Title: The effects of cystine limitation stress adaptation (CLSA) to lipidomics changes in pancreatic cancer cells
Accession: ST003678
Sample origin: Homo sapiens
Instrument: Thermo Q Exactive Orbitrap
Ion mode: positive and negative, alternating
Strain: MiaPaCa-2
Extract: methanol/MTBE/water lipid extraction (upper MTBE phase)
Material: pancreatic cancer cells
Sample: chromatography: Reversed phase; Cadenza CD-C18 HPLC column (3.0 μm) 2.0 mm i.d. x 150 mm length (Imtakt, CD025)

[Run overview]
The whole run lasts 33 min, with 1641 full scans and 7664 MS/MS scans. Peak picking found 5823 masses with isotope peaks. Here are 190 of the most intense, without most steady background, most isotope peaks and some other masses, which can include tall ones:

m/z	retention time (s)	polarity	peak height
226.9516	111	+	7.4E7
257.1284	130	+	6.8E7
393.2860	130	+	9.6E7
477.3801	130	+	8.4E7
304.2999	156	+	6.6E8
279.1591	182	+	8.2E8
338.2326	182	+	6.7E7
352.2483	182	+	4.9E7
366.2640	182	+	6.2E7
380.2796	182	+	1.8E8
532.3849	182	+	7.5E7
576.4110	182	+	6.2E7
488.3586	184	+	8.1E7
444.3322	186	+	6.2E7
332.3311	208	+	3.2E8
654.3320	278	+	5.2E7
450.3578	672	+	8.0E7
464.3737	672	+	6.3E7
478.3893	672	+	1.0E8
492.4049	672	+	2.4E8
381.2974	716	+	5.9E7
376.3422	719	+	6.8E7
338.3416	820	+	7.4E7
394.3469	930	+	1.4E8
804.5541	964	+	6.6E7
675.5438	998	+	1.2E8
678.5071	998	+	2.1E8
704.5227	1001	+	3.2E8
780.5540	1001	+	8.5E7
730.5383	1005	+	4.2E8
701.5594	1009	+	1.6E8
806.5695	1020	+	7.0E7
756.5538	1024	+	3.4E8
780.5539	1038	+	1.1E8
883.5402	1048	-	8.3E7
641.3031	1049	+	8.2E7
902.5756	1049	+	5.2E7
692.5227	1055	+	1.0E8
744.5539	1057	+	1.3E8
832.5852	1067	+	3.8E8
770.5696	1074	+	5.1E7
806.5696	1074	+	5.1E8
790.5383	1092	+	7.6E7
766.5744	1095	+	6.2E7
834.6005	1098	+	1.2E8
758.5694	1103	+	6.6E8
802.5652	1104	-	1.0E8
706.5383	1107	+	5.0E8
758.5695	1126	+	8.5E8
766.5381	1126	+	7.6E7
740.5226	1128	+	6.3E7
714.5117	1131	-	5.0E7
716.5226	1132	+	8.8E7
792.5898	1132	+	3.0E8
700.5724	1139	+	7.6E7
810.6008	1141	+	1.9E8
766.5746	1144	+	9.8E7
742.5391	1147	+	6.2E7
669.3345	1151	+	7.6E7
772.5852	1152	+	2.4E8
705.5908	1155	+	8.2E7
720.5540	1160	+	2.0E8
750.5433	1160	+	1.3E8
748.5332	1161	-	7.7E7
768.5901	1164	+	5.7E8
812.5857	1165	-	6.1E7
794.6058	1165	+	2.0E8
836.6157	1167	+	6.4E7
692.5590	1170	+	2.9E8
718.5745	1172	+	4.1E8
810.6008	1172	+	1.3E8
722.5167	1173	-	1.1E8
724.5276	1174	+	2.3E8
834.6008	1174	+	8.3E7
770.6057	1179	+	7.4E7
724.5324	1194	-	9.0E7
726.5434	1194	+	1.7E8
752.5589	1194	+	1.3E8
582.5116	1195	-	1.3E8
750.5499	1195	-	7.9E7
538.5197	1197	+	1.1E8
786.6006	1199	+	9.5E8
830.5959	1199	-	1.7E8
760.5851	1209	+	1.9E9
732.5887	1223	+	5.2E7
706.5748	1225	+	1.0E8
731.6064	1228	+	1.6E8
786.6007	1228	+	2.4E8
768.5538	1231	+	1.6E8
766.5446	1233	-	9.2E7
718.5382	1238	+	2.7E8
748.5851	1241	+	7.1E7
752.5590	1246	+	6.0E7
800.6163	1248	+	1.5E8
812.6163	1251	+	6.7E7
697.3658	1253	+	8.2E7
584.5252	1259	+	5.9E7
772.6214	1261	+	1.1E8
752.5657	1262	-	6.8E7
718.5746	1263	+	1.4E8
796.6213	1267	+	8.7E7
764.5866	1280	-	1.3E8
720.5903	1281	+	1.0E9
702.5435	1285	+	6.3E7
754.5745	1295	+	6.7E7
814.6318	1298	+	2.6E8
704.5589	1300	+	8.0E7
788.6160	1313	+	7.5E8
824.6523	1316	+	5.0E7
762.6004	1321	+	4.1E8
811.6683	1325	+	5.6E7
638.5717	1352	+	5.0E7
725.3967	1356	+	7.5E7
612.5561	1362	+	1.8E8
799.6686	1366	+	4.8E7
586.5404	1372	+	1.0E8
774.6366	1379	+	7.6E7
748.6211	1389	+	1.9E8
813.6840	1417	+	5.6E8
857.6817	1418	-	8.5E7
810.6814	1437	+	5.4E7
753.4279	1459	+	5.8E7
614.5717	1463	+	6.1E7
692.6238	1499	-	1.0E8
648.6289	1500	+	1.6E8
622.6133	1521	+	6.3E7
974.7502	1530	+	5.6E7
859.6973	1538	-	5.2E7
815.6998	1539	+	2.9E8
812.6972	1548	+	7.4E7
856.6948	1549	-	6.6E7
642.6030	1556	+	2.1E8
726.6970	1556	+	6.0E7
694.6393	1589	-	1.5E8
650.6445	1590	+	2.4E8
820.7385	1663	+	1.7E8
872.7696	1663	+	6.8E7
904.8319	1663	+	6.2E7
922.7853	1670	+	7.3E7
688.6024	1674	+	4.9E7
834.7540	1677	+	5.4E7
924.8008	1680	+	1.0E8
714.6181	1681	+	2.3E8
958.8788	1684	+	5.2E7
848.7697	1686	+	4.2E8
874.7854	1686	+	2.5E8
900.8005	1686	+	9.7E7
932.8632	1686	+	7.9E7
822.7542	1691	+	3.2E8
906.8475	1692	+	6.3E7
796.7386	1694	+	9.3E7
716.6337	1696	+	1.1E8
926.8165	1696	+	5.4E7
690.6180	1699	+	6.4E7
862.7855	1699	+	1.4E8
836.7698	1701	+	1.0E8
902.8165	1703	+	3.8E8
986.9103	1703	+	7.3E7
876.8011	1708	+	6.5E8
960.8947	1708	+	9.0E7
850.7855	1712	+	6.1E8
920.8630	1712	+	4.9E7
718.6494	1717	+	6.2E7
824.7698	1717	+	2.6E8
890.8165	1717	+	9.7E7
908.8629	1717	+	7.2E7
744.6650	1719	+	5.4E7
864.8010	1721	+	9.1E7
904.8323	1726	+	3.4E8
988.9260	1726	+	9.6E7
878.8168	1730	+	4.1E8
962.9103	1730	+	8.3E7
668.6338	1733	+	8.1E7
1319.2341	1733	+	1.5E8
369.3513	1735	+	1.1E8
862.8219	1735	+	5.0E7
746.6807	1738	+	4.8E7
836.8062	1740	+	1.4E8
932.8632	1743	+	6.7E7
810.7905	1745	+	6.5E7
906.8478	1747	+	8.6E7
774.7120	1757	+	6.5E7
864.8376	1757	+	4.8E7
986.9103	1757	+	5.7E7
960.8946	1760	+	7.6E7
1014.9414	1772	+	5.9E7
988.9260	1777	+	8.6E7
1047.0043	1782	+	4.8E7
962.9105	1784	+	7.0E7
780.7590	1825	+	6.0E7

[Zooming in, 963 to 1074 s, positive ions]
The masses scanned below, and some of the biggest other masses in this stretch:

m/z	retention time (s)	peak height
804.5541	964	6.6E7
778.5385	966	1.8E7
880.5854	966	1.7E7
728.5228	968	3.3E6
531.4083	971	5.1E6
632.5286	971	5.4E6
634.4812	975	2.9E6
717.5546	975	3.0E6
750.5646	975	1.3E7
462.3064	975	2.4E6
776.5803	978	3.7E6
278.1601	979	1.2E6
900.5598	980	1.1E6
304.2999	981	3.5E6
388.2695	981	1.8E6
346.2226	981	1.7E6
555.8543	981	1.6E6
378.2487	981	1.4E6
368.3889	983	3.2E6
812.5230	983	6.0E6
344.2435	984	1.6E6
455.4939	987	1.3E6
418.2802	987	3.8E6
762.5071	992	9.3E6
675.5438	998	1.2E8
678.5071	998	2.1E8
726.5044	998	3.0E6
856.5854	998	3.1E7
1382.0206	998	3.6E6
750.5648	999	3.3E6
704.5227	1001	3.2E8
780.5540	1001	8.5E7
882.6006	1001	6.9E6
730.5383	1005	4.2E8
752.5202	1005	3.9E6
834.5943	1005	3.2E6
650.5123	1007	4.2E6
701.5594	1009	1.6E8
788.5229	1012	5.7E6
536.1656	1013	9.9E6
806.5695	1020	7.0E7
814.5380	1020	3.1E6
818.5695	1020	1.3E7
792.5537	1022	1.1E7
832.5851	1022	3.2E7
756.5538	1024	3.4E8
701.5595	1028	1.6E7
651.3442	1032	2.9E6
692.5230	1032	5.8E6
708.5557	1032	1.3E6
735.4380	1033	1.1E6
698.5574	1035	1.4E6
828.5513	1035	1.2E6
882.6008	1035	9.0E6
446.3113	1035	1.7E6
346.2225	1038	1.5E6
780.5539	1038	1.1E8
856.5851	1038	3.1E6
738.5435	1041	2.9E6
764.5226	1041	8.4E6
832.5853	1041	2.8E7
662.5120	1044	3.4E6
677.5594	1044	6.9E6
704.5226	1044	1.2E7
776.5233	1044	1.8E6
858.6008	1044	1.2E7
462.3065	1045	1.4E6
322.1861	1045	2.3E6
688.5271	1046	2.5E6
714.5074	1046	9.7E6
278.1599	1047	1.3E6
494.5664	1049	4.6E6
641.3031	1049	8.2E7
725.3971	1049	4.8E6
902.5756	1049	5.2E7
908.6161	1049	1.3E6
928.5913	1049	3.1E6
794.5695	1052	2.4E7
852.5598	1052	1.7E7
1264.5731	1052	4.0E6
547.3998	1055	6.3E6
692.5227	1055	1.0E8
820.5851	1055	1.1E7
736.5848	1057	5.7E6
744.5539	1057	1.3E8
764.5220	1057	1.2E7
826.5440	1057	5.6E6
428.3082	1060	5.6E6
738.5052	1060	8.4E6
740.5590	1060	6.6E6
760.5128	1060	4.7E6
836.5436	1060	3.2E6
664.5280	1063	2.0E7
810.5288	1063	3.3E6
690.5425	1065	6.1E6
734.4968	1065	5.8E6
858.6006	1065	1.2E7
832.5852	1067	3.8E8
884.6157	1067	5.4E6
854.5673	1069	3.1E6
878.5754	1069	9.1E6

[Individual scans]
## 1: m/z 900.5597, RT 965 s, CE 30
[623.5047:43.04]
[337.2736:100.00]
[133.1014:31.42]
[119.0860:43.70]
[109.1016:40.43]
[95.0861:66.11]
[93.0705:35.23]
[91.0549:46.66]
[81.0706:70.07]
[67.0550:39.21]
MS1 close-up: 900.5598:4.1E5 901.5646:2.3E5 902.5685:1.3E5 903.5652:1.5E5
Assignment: The ion is C47H83NO13P+. (p = 0.93). Likely class: Glycerophospholipids.
Annotated peaks: 67.0550 C5H7+ | 81.0706 C6H9+ | 91.0549 C7H7+ | 93.0705 C7H9+ | 95.0861 C7H11+ | 109.1016 C8H13+ | 119.0860 C9H11+ | 133.1014 C10H13+ | 337.2736 C21H37O3+ | 623.5047 C41H67O4+

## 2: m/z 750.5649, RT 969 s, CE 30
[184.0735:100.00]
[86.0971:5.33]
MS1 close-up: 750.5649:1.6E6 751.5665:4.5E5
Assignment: C40H81NO9P+; most likely C40H80NO9P as [M+H]+. No structure assigned. (p = 0.79). Likely class: Glycerophospholipids.
Annotated peaks: 86.0971 C5H12N+ | 184.0735 C5H15NO4P+

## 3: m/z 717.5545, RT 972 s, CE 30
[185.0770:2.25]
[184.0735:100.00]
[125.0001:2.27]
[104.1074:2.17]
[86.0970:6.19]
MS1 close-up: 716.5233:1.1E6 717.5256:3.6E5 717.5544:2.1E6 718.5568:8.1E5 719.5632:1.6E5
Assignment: C39H78N2O7P+; most likely C39H77N2O7P as [M+H]+. No structure assigned. (p = 0.89).
Annotated peaks: 86.0970 C5H12N+ | 184.0735 C5H15NO4P+

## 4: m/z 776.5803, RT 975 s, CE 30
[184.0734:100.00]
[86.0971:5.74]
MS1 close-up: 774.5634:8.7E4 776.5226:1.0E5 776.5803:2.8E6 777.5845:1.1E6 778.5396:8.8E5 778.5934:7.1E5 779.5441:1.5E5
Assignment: C42H83NO9P+; most likely C42H82NO9P as [M+H]+. No structure assigned. (p = 0.85). Likely class: Glycerophospholipids.
Annotated peaks: 86.0971 C5H12N+ | 184.0734 C5H15NO4P+

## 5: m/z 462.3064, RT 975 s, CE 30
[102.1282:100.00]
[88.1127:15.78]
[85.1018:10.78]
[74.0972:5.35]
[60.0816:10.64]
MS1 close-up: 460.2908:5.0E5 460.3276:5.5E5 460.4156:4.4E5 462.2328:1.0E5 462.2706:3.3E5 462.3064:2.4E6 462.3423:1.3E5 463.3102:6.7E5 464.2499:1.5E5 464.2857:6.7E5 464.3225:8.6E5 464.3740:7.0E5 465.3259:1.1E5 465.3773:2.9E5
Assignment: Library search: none. Ranked ion formulas (unconfirmed): C23H44NO8+ 0.84. Low-mass fragments fit 102.1282 C6H16N+, 88.1127 C5H14N+, 85.1018 C6H13+, 74.0972 C4H12N+.

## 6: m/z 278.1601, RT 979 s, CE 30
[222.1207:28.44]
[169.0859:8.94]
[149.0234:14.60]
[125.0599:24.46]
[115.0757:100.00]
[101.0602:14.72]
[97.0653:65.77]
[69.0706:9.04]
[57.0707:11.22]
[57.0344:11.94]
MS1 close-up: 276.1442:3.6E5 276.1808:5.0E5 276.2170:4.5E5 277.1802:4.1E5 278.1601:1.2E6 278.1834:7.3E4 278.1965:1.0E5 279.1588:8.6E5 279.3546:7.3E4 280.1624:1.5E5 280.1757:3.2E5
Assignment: C12H24NO6+; most likely C12H20O6 as [M+NH4]+. No structure assigned. (p = 0.80).
Annotated peaks: 57.0344 C3H5O+ | 57.0707 C4H9+ | 69.0706 C5H9+ | 97.0653 C6H9O+ | 101.0602 C5H9O2+ | 115.0757 C6H11O2+ | 125.0599 C7H9O2+ | 149.0234 C8H5O3+ | 169.0859 C9H13O3+

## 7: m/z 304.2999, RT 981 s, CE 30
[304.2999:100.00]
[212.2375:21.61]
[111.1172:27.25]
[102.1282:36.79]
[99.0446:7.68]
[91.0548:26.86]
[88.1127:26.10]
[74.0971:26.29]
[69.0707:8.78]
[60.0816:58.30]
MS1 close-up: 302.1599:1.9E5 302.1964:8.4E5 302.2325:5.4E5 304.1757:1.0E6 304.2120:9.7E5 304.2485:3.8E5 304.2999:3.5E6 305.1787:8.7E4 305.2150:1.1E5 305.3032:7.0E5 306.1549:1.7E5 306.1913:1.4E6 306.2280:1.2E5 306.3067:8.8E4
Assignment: [M]+ of C21H38N; probably Benzododecinium, CCCCCCCCCCCC[N+](C)(C)Cc1ccccc1 or a near isomer. (p = 0.82).
Ranked candidates for C21H38N [M]+: Benzododecinium, CCCCCCCCCCCC[N+](C)(C)Cc1ccccc1, p=0.35 | other, p=0.65
Annotated peaks: 60.0816 C3H10N+ | 69.0707 C5H9+ | 74.0971 C4H12N+ | 88.1127 C5H14N+ | 91.0548 C7H7+ | 102.1282 C6H16N+ | 111.1172 C8H15+ | 212.2375 C14H30N+ (loss of C7H8) | 304.2999 C21H38N+ precursor

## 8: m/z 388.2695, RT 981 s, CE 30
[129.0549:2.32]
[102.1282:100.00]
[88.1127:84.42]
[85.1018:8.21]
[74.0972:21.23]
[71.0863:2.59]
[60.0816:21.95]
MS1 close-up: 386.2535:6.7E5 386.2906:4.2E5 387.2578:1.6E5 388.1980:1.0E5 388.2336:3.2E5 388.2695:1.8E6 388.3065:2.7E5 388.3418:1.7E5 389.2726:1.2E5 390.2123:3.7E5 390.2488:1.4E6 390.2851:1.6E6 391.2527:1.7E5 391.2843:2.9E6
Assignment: Tentative composition C20H38NO6+. (p = 0.81).
Annotated peaks: 85.1018 C6H13+

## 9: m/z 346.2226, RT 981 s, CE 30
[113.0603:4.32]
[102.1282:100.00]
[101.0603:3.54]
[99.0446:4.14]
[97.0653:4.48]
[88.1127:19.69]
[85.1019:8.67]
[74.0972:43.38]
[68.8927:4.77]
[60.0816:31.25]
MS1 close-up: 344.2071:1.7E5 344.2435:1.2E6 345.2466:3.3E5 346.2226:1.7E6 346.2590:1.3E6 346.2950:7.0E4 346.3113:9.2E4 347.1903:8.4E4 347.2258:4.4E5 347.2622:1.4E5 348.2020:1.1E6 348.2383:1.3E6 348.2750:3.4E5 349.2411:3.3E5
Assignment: Tentative composition C17H32NO6+. (p = 0.89).
Annotated peaks: 85.1019 C6H13+ | 97.0653 C6H9O+ | 99.0446 C5H7O2+ | 113.0603 C6H9O2+

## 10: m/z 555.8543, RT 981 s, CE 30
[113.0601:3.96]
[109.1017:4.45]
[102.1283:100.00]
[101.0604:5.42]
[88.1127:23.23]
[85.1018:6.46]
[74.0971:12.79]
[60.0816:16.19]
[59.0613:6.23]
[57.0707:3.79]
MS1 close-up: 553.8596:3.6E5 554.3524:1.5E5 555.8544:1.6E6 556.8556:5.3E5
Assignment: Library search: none. No confident formula. Low-mass fragments fit 102.1283 C6H16N+, 101.0604 C5H9O2+, 88.1127 C5H14N+, 85.1018 C6H13+, 74.0971 C4H12N+.

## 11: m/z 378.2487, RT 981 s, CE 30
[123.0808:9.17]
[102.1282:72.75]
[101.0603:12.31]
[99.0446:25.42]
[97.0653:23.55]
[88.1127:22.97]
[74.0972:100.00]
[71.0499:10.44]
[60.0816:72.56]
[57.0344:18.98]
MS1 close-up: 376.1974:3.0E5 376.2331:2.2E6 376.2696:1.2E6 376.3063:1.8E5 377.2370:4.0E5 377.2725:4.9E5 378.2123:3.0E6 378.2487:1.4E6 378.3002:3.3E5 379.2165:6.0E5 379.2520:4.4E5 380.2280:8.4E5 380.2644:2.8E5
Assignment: Tentative composition C18H36NO7+. (p = 0.81) The spectrum may be mixed.
Annotated peaks: 57.0344 C3H5O+ | 71.0499 C4H7O+ | 97.0653 C6H9O+ | 99.0446 C5H7O2+ | 101.0603 C5H9O2+ | 123.0808 C8H11O+

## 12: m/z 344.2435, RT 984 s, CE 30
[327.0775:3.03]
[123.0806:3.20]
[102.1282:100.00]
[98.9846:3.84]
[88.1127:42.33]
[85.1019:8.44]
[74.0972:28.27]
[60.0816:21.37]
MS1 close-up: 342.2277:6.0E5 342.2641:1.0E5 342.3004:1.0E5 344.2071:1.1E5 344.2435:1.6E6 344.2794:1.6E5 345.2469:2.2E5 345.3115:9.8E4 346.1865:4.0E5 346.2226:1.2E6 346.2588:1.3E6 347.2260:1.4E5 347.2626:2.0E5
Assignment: Tentative composition C18H34NO5+. (p = 0.81).
Annotated peaks: 60.0816 C3H10N+ | 74.0972 C4H12N+ | 85.1019 C6H13+ | 88.1127 C5H14N+ | 102.1282 C6H16N+

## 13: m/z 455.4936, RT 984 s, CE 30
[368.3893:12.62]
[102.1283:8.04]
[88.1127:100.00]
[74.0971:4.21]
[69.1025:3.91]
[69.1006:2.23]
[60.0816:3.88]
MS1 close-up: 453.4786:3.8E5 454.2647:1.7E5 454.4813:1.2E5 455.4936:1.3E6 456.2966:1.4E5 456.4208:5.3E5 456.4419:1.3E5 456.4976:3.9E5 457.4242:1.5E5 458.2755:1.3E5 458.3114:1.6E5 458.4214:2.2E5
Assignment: Tentatively N-pentyltetracosanamide, CCCCCCCCCCCCCCCCCCCCCCCC(=O)NCCCCC or a related isomer (C29H59NO, [M+NH4]+). (p = 0.65).
Annotated peaks: 74.0971 C4H12N+ | 88.1127 C5H14N+ | 102.1283 C6H16N+ | 368.3893 C24H50NO+ (loss of C5H13N)

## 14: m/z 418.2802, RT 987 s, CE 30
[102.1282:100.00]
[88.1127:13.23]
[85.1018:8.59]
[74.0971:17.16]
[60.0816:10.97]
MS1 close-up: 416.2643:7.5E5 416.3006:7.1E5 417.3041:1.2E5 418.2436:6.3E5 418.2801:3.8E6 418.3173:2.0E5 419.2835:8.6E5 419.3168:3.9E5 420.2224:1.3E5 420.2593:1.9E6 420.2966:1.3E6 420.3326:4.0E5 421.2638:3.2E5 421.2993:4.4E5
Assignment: Tentative composition C21H40NO7+. This spectrum alone may not be enough to confirm it. (p = 0.51).
Annotated peaks: 85.1018 C6H13+

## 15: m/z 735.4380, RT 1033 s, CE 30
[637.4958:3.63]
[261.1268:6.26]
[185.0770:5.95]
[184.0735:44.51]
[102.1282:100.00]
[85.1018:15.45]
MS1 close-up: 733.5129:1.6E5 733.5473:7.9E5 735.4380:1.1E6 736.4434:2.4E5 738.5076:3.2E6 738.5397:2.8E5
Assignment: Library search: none. Ranked ion formulas (unconfirmed): C46H59N2O6+ 0.22. Low-mass fragments fit 102.1282 C6H16N+, 85.1018 C6H13+.

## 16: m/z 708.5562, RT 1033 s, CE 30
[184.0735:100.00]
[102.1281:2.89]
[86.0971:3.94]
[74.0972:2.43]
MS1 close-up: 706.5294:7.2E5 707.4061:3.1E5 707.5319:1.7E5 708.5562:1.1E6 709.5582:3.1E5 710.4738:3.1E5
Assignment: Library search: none. Ranked ion formulas (unconfirmed): C45H74NO5+ 0.80.

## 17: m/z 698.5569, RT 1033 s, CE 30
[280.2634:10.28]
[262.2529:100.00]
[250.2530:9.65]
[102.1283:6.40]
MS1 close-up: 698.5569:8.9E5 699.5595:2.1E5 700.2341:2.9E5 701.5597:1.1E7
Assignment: A weak lead: HexCer 34:2;O2, C40H75NO8, [M+H]+. (p = 0.56).
Annotated peaks: 102.1283 C6H16N+ | 250.2530 C17H32N+ | 262.2529 C18H32N+ | 280.2634 C18H34NO+

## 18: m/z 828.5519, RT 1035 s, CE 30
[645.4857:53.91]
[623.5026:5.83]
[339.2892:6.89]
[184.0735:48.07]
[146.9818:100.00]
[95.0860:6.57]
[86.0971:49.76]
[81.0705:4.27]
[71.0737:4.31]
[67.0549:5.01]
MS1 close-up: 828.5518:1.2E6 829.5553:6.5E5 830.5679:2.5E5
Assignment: C46H80NNaO8P+; most likely C46H80NO8P as [M+Na]+. No structure assigned. (p = 0.83). Likely class: Glycerophospholipids.
Annotated peaks: 67.0549 C5H7+ | 81.0705 C6H9+ | 86.0971 C5H12N+ | 95.0860 C7H11+ | 146.9818 C2H5NaO4P+ | 339.2892 C21H39O3+

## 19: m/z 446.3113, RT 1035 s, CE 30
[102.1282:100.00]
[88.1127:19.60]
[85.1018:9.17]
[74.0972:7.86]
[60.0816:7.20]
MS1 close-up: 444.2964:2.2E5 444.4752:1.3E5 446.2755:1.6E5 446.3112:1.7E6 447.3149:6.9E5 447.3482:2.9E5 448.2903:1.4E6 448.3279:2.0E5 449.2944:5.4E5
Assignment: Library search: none. Ranked ion formulas (unconfirmed): C23H44NO7+ 0.81. Under C23H44NO7+: assigned ions: 102.1282 C6H16N+, 88.1127 C5H14N+, 85.1018 C6H13+, 74.0972 C4H12N+, 60.0816 C3H10N+.

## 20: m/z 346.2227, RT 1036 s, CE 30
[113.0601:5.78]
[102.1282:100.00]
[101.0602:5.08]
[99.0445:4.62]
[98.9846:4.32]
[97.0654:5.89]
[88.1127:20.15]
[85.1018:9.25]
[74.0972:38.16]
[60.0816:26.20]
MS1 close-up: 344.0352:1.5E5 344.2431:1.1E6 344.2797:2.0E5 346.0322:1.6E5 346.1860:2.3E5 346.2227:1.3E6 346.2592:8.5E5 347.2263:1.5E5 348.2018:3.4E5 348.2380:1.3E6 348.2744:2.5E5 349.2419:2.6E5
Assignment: Tentative composition C17H32NO6+. (p = 0.89).
Annotated peaks: 85.1018 C6H13+ | 97.0654 C6H9O+ | 99.0445 C5H7O2+ | 101.0602 C5H9O2+ | 113.0601 C6H9O2+

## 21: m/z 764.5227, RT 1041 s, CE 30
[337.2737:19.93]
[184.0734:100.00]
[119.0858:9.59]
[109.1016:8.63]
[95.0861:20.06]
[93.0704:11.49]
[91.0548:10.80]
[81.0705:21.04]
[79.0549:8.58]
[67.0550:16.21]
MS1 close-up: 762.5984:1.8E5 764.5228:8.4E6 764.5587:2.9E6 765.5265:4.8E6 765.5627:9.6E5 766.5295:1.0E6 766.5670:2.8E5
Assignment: The ion is C43H75NO8P+. (p = 1.00). Likely class: Glycerophospholipids.
Annotated peaks: 67.0550 C5H7+ | 79.0549 C6H7+ | 81.0705 C6H9+ | 91.0548 C7H7+ | 93.0704 C7H9+ | 95.0861 C7H11+ | 109.1016 C8H13+ | 119.0858 C9H11+ | 184.0734 C5H15NO4P+ | 337.2737 C21H37O3+

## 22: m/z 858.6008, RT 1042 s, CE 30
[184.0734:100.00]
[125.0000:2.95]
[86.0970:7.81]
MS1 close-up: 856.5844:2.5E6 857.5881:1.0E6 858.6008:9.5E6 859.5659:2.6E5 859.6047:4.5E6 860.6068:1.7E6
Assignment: Lipid: PC 42:8 (C50H84NO8P, [M+H]+).
Annotated peaks: 86.0970 C5H12N+ | 184.0734 C5H15NO4P+

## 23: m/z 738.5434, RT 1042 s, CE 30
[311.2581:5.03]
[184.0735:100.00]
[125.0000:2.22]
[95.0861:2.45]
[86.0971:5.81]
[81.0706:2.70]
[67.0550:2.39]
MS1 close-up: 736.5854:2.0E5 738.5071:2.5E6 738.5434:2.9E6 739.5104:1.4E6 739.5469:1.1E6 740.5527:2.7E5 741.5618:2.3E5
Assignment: Lipid: PC O-34:5 (C42H76NO7P, [M+H]+).
Annotated peaks: 86.0971 C5H12N+ | 184.0735 C5H15NO4P+ | 311.2581 C19H35O3+

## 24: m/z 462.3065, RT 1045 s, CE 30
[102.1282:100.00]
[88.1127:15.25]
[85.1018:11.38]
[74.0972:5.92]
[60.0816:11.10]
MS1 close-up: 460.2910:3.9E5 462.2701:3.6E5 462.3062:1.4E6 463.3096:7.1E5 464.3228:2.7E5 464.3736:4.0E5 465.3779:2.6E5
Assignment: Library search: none. Ranked ion formulas (unconfirmed): C23H44NO8+ 0.86. Low-mass fragments fit 102.1282 C6H16N+, 88.1127 C5H14N+, 85.1018 C6H13+, 74.0972 C4H12N+, 60.0816 C3H10N+.

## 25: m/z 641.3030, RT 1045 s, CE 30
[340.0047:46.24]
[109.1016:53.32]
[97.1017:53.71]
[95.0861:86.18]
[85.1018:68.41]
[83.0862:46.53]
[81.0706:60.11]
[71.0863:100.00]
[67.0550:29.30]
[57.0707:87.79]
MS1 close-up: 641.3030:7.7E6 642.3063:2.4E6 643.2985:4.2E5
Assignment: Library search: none. No confident formula. Low-mass fragments fit 109.1016 C8H13+, 97.1017 C7H13+, 95.0861 C7H11+, 85.1018 C6H13+, 83.0862 C6H11+, 81.0706 C6H9+, 71.0863 C5H11+, 67.0550 C5H7+.

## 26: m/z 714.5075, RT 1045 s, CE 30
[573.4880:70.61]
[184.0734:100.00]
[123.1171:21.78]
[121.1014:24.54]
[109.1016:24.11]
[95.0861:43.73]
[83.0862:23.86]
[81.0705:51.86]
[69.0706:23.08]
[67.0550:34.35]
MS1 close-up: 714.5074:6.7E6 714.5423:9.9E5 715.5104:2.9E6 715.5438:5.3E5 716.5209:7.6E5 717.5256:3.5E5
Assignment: The ion is C39H73NO8P+. (p = 1.00).
Annotated peaks: 67.0550 C5H7+ | 69.0706 C5H9+ | 81.0705 C6H9+ | 83.0862 C6H11+ | 95.0861 C7H11+ | 109.1016 C8H13+ | 121.1014 C9H13+ | 123.1171 C9H15+ | 184.0734 C5H15NO4P+ | 573.4880 C37H65O4+

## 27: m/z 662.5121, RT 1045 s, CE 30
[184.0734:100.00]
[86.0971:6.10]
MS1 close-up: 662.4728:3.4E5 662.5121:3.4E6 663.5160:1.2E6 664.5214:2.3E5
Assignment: C36H73NO7P+; most likely C36H72NO7P as [M+H]+. No structure assigned. (p = 1.00). Likely class: Glycerophospholipids.
Annotated peaks: 86.0971 C5H12N+ | 184.0734 C5H15NO4P+

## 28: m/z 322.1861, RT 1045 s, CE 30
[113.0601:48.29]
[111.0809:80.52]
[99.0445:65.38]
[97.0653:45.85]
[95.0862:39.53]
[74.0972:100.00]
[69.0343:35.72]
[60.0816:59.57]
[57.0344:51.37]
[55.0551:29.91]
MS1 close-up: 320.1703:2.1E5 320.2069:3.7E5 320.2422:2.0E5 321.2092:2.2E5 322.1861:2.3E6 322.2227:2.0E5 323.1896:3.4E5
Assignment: Tentative composition C14H28NO7+. (p = 0.76).
Annotated peaks: 55.0551 C4H7+ | 57.0344 C3H5O+ | 69.0343 C4H5O+ | 95.0862 C7H11+ | 97.0653 C6H9O+ | 99.0445 C5H7O2+ | 111.0809 C7H11O+ | 113.0601 C6H9O2+

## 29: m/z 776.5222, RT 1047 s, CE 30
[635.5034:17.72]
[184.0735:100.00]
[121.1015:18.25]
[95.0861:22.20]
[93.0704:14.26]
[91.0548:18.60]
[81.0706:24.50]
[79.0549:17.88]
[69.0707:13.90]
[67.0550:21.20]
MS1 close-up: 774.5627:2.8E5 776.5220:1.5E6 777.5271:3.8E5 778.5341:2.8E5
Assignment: The ion is C44H75NO8P+. (p = 0.97). Likely class: Glycerophospholipids.
Annotated peaks: 67.0550 C5H7+ | 69.0707 C5H9+ | 79.0549 C6H7+ | 81.0706 C6H9+ | 91.0548 C7H7+ | 93.0704 C7H9+ | 95.0861 C7H11+ | 121.1015 C9H13+ | 184.0735 C5H15NO4P+ | 635.5034 C42H67O4+

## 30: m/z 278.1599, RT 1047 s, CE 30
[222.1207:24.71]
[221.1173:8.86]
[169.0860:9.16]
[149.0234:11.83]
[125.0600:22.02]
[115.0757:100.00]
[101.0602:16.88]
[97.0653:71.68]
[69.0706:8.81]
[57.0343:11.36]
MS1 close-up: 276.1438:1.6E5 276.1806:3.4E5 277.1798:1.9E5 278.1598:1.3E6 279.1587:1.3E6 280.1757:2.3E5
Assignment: C12H24NO6+; most likely C12H20O6 as [M+NH4]+. No structure assigned. (p = 0.80).
Annotated peaks: 57.0343 C3H5O+ | 69.0706 C5H9+ | 97.0653 C6H9O+ | 101.0602 C5H9O2+ | 115.0757 C6H11O2+ | 125.0600 C7H9O2+ | 149.0234 C8H5O3+ | 169.0860 C9H13O3+

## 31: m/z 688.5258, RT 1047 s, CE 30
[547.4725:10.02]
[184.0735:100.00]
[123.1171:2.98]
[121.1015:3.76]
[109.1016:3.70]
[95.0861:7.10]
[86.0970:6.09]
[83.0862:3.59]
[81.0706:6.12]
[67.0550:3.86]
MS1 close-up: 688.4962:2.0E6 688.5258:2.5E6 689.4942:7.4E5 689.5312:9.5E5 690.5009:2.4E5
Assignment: [M+H]+ of PC O-30:2, C38H74NO7P (rule-based lipid annotation).
Annotated peaks: 81.0706 C6H9+ | 86.0970 C5H12N+ | 95.0861 C7H11+ | 184.0735 C5H15NO4P+ | 547.4725 C35H63O4+

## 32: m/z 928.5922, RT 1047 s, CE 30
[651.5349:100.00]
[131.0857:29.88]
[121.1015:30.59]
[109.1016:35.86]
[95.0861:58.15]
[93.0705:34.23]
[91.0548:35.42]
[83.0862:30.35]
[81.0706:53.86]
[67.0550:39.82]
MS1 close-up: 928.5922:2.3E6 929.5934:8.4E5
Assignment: phosphatidylinositol; PI 40:6; C49H83O13P; [M+NH4]+.
Annotated peaks: 67.0550 C5H7+ | 81.0706 C6H9+ | 83.0862 C6H11+ | 91.0548 C7H7+ | 93.0705 C7H9+ | 95.0861 C7H11+ | 109.1016 C8H13+ | 121.1015 C9H13+ | 131.0857 C10H11+

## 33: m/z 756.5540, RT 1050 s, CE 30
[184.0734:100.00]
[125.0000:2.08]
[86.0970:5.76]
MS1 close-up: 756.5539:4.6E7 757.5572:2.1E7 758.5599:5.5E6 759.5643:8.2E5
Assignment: C42H79NO8P+; most likely C42H78NO8P as [M+H]+. No structure assigned. (p = 0.93). Likely class: Glycerophospholipids.
Annotated peaks: 86.0970 C5H12N+ | 184.0734 C5H15NO4P+

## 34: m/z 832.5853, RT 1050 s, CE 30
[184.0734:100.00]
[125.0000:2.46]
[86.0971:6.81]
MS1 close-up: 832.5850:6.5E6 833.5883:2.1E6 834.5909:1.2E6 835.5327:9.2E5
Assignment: C48H83NO8P+; most likely C48H82NO8P as [M+H]+. No structure assigned. (p = 1.00). Likely class: Glycerophospholipids.
Annotated peaks: 86.0971 C5H12N+ | 184.0734 C5H15NO4P+

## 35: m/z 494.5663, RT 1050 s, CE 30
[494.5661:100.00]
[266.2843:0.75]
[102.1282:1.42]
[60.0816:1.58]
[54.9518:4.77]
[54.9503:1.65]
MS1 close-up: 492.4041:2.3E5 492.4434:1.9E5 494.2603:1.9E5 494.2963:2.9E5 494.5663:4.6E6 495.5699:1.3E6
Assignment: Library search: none. No confident formula. Low-mass fragments fit 102.1282 C6H16N+, 60.0816 C3H10N+.

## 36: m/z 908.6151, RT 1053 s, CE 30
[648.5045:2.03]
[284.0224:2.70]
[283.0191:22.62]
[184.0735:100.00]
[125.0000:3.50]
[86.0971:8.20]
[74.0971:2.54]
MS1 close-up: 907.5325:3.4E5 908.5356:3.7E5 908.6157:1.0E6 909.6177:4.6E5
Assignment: Level 3: PC 46:11 | C54H86NO8P | [M+H]+.
Annotated peaks: 86.0971 C5H12N+ | 184.0735 C5H15NO4P+

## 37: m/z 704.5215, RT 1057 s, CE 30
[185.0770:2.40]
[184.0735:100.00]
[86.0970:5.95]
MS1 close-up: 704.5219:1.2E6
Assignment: Fragments are those of a phosphatidylcholine. Mass fits PC 30:1, C38H74NO8P, as [M+H]+. Sum composition; the individual chains are not resolved.
Annotated peaks: 86.0970 C5H12N+ | 184.0735 C5H15NO4P+

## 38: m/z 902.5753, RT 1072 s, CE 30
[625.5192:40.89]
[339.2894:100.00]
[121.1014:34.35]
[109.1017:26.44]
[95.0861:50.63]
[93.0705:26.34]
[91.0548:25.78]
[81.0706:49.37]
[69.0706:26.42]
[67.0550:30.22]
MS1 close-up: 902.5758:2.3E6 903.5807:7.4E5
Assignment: C47H85NO13P+; most likely C47H81O13P as [M+NH4]+. No structure assigned. (p = 0.94). Likely class: Glycerophospholipids.
Annotated peaks: 67.0550 C5H7+ | 69.0706 C5H9+ | 81.0706 C6H9+ | 91.0548 C7H7+ | 93.0705 C7H9+ | 95.0861 C7H11+ | 109.1017 C8H13+ | 121.1014 C9H13+ | 339.2894 C21H39O3+

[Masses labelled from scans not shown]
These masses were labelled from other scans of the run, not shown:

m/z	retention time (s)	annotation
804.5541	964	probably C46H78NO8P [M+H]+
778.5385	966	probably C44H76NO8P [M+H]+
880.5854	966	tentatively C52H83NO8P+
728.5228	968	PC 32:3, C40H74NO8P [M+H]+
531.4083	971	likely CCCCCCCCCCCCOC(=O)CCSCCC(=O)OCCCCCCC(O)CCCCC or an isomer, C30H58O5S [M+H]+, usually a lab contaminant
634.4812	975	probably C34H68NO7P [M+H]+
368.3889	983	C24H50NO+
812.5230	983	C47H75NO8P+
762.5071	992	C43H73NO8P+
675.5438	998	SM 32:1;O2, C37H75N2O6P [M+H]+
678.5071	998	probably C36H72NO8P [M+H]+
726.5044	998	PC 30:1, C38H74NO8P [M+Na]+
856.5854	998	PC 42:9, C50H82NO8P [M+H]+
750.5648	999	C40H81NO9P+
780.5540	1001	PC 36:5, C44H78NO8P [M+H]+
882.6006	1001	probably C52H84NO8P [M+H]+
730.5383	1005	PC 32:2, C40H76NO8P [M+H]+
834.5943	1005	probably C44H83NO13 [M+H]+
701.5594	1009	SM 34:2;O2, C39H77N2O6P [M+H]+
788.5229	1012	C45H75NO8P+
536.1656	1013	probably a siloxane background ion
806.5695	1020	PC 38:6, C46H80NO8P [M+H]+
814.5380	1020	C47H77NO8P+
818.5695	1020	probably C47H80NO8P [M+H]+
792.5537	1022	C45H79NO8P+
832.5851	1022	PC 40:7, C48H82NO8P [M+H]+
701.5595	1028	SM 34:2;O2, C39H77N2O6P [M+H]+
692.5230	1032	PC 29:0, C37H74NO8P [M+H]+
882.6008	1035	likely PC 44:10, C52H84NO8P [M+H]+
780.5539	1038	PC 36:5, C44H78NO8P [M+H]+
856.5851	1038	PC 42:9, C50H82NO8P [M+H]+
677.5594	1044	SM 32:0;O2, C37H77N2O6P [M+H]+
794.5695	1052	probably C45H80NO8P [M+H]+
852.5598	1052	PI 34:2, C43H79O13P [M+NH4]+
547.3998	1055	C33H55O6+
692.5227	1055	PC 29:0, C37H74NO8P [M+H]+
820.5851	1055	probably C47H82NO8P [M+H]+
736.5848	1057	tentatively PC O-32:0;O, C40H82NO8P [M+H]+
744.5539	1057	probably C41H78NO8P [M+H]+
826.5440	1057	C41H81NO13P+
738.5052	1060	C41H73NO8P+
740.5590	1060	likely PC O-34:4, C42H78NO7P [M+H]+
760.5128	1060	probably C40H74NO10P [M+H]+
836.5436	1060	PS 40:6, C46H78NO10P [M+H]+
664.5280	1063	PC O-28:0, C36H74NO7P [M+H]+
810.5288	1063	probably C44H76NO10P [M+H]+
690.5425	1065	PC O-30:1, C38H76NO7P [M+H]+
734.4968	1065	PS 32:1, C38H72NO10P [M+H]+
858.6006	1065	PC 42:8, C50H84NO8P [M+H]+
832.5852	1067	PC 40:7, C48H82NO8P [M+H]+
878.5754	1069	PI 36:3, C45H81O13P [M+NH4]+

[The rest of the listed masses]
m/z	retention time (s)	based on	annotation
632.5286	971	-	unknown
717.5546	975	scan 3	probably C39H77N2O7P [M+H]+
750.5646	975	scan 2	probably C40H80NO9P [M+H]+
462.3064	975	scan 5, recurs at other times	unknown (perhaps background, or a peak's tail)
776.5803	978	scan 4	probably C42H82NO9P [M+H]+
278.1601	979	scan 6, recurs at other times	probably C12H20O6 [M+NH4]+ (perhaps background, or a peak's tail)
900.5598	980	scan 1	C47H83NO13P+
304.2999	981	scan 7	likely Benzododecinium or an isomer, C21H38N [M]+, usually a lab contaminant
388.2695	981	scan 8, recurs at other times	tentatively C20H38NO6+ (perhaps background, or a peak's tail)
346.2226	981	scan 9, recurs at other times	tentatively C17H32NO6+ (perhaps background, or a peak's tail)
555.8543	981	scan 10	unknown
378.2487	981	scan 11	tentatively C18H36NO7+ (the spectrum may be mixed)
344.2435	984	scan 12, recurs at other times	tentatively C18H34NO5+ (perhaps background, or a peak's tail)
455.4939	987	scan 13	tentatively N-pentyltetracosanamide or an isomer, C29H59NO [M+NH4]+
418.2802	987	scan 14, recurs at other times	tentatively C21H40NO7+ (perhaps background, or a peak's tail)
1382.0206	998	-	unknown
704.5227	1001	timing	probably [M+H]+ of the molecule that gives 726.5044 (PC 30:1)
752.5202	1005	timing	probably [M+Na]+ of the molecule that gives 730.5383 (PC 32:2)
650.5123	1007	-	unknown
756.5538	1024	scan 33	probably C42H78NO8P [M+H]+
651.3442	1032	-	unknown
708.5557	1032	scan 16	unknown
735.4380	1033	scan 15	unknown
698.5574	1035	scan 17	tentatively HexCer 34:2;O2, C40H75NO8 [M+H]+
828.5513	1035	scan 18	probably C46H80NO8P [M+Na]+
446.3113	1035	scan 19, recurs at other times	unknown (perhaps background, or a peak's tail)
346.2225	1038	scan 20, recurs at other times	tentatively C17H32NO6+ (perhaps background, or a peak's tail)
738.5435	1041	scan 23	PC O-34:5, C42H76NO7P [M+H]+
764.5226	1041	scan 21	C43H75NO8P+
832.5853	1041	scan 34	probably C48H82NO8P [M+H]+
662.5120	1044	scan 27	probably C36H72NO7P [M+H]+
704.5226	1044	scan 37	PC 30:1, C38H74NO8P [M+H]+
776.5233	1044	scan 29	C44H75NO8P+
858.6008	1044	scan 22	PC 42:8, C50H84NO8P [M+H]+
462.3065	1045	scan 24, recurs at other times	unknown (perhaps background, or a peak's tail)
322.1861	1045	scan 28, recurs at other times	tentatively C14H28NO7+ (perhaps background, or a peak's tail)
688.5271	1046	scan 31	PC O-30:2, C38H74NO7P [M+H]+
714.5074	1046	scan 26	C39H73NO8P+
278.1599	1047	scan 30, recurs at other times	probably C12H20O6 [M+NH4]+ (perhaps background, or a peak's tail)
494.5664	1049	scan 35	unknown
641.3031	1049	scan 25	unknown
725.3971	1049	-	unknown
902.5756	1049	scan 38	probably C47H81O13P [M+NH4]+
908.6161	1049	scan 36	PC 46:11, C54H86NO8P [M+H]+
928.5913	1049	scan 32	PI 40:6, C49H83O13P [M+NH4]+
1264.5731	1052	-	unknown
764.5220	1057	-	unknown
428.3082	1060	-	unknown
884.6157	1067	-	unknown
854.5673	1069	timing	probably [M+Na]+ of the molecule that gives 832.5852 (PC 40:7)

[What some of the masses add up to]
- At 998 s, 2 masses probably come from one molecule, PC 30:1 (C38H74NO8P): 726.5044 [M+Na]+ and 704.5227 [M+H]+.
- At 1005 s, 2 masses probably come from one molecule, PC 32:2 (C40H76NO8P): 730.5383 [M+H]+ and 752.5202 [M+Na]+.
- At 1067 s, 2 masses probably come from one molecule, PC 40:7 (C48H82NO8P): 832.5852 [M+H]+ and 854.5673 [M+Na]+.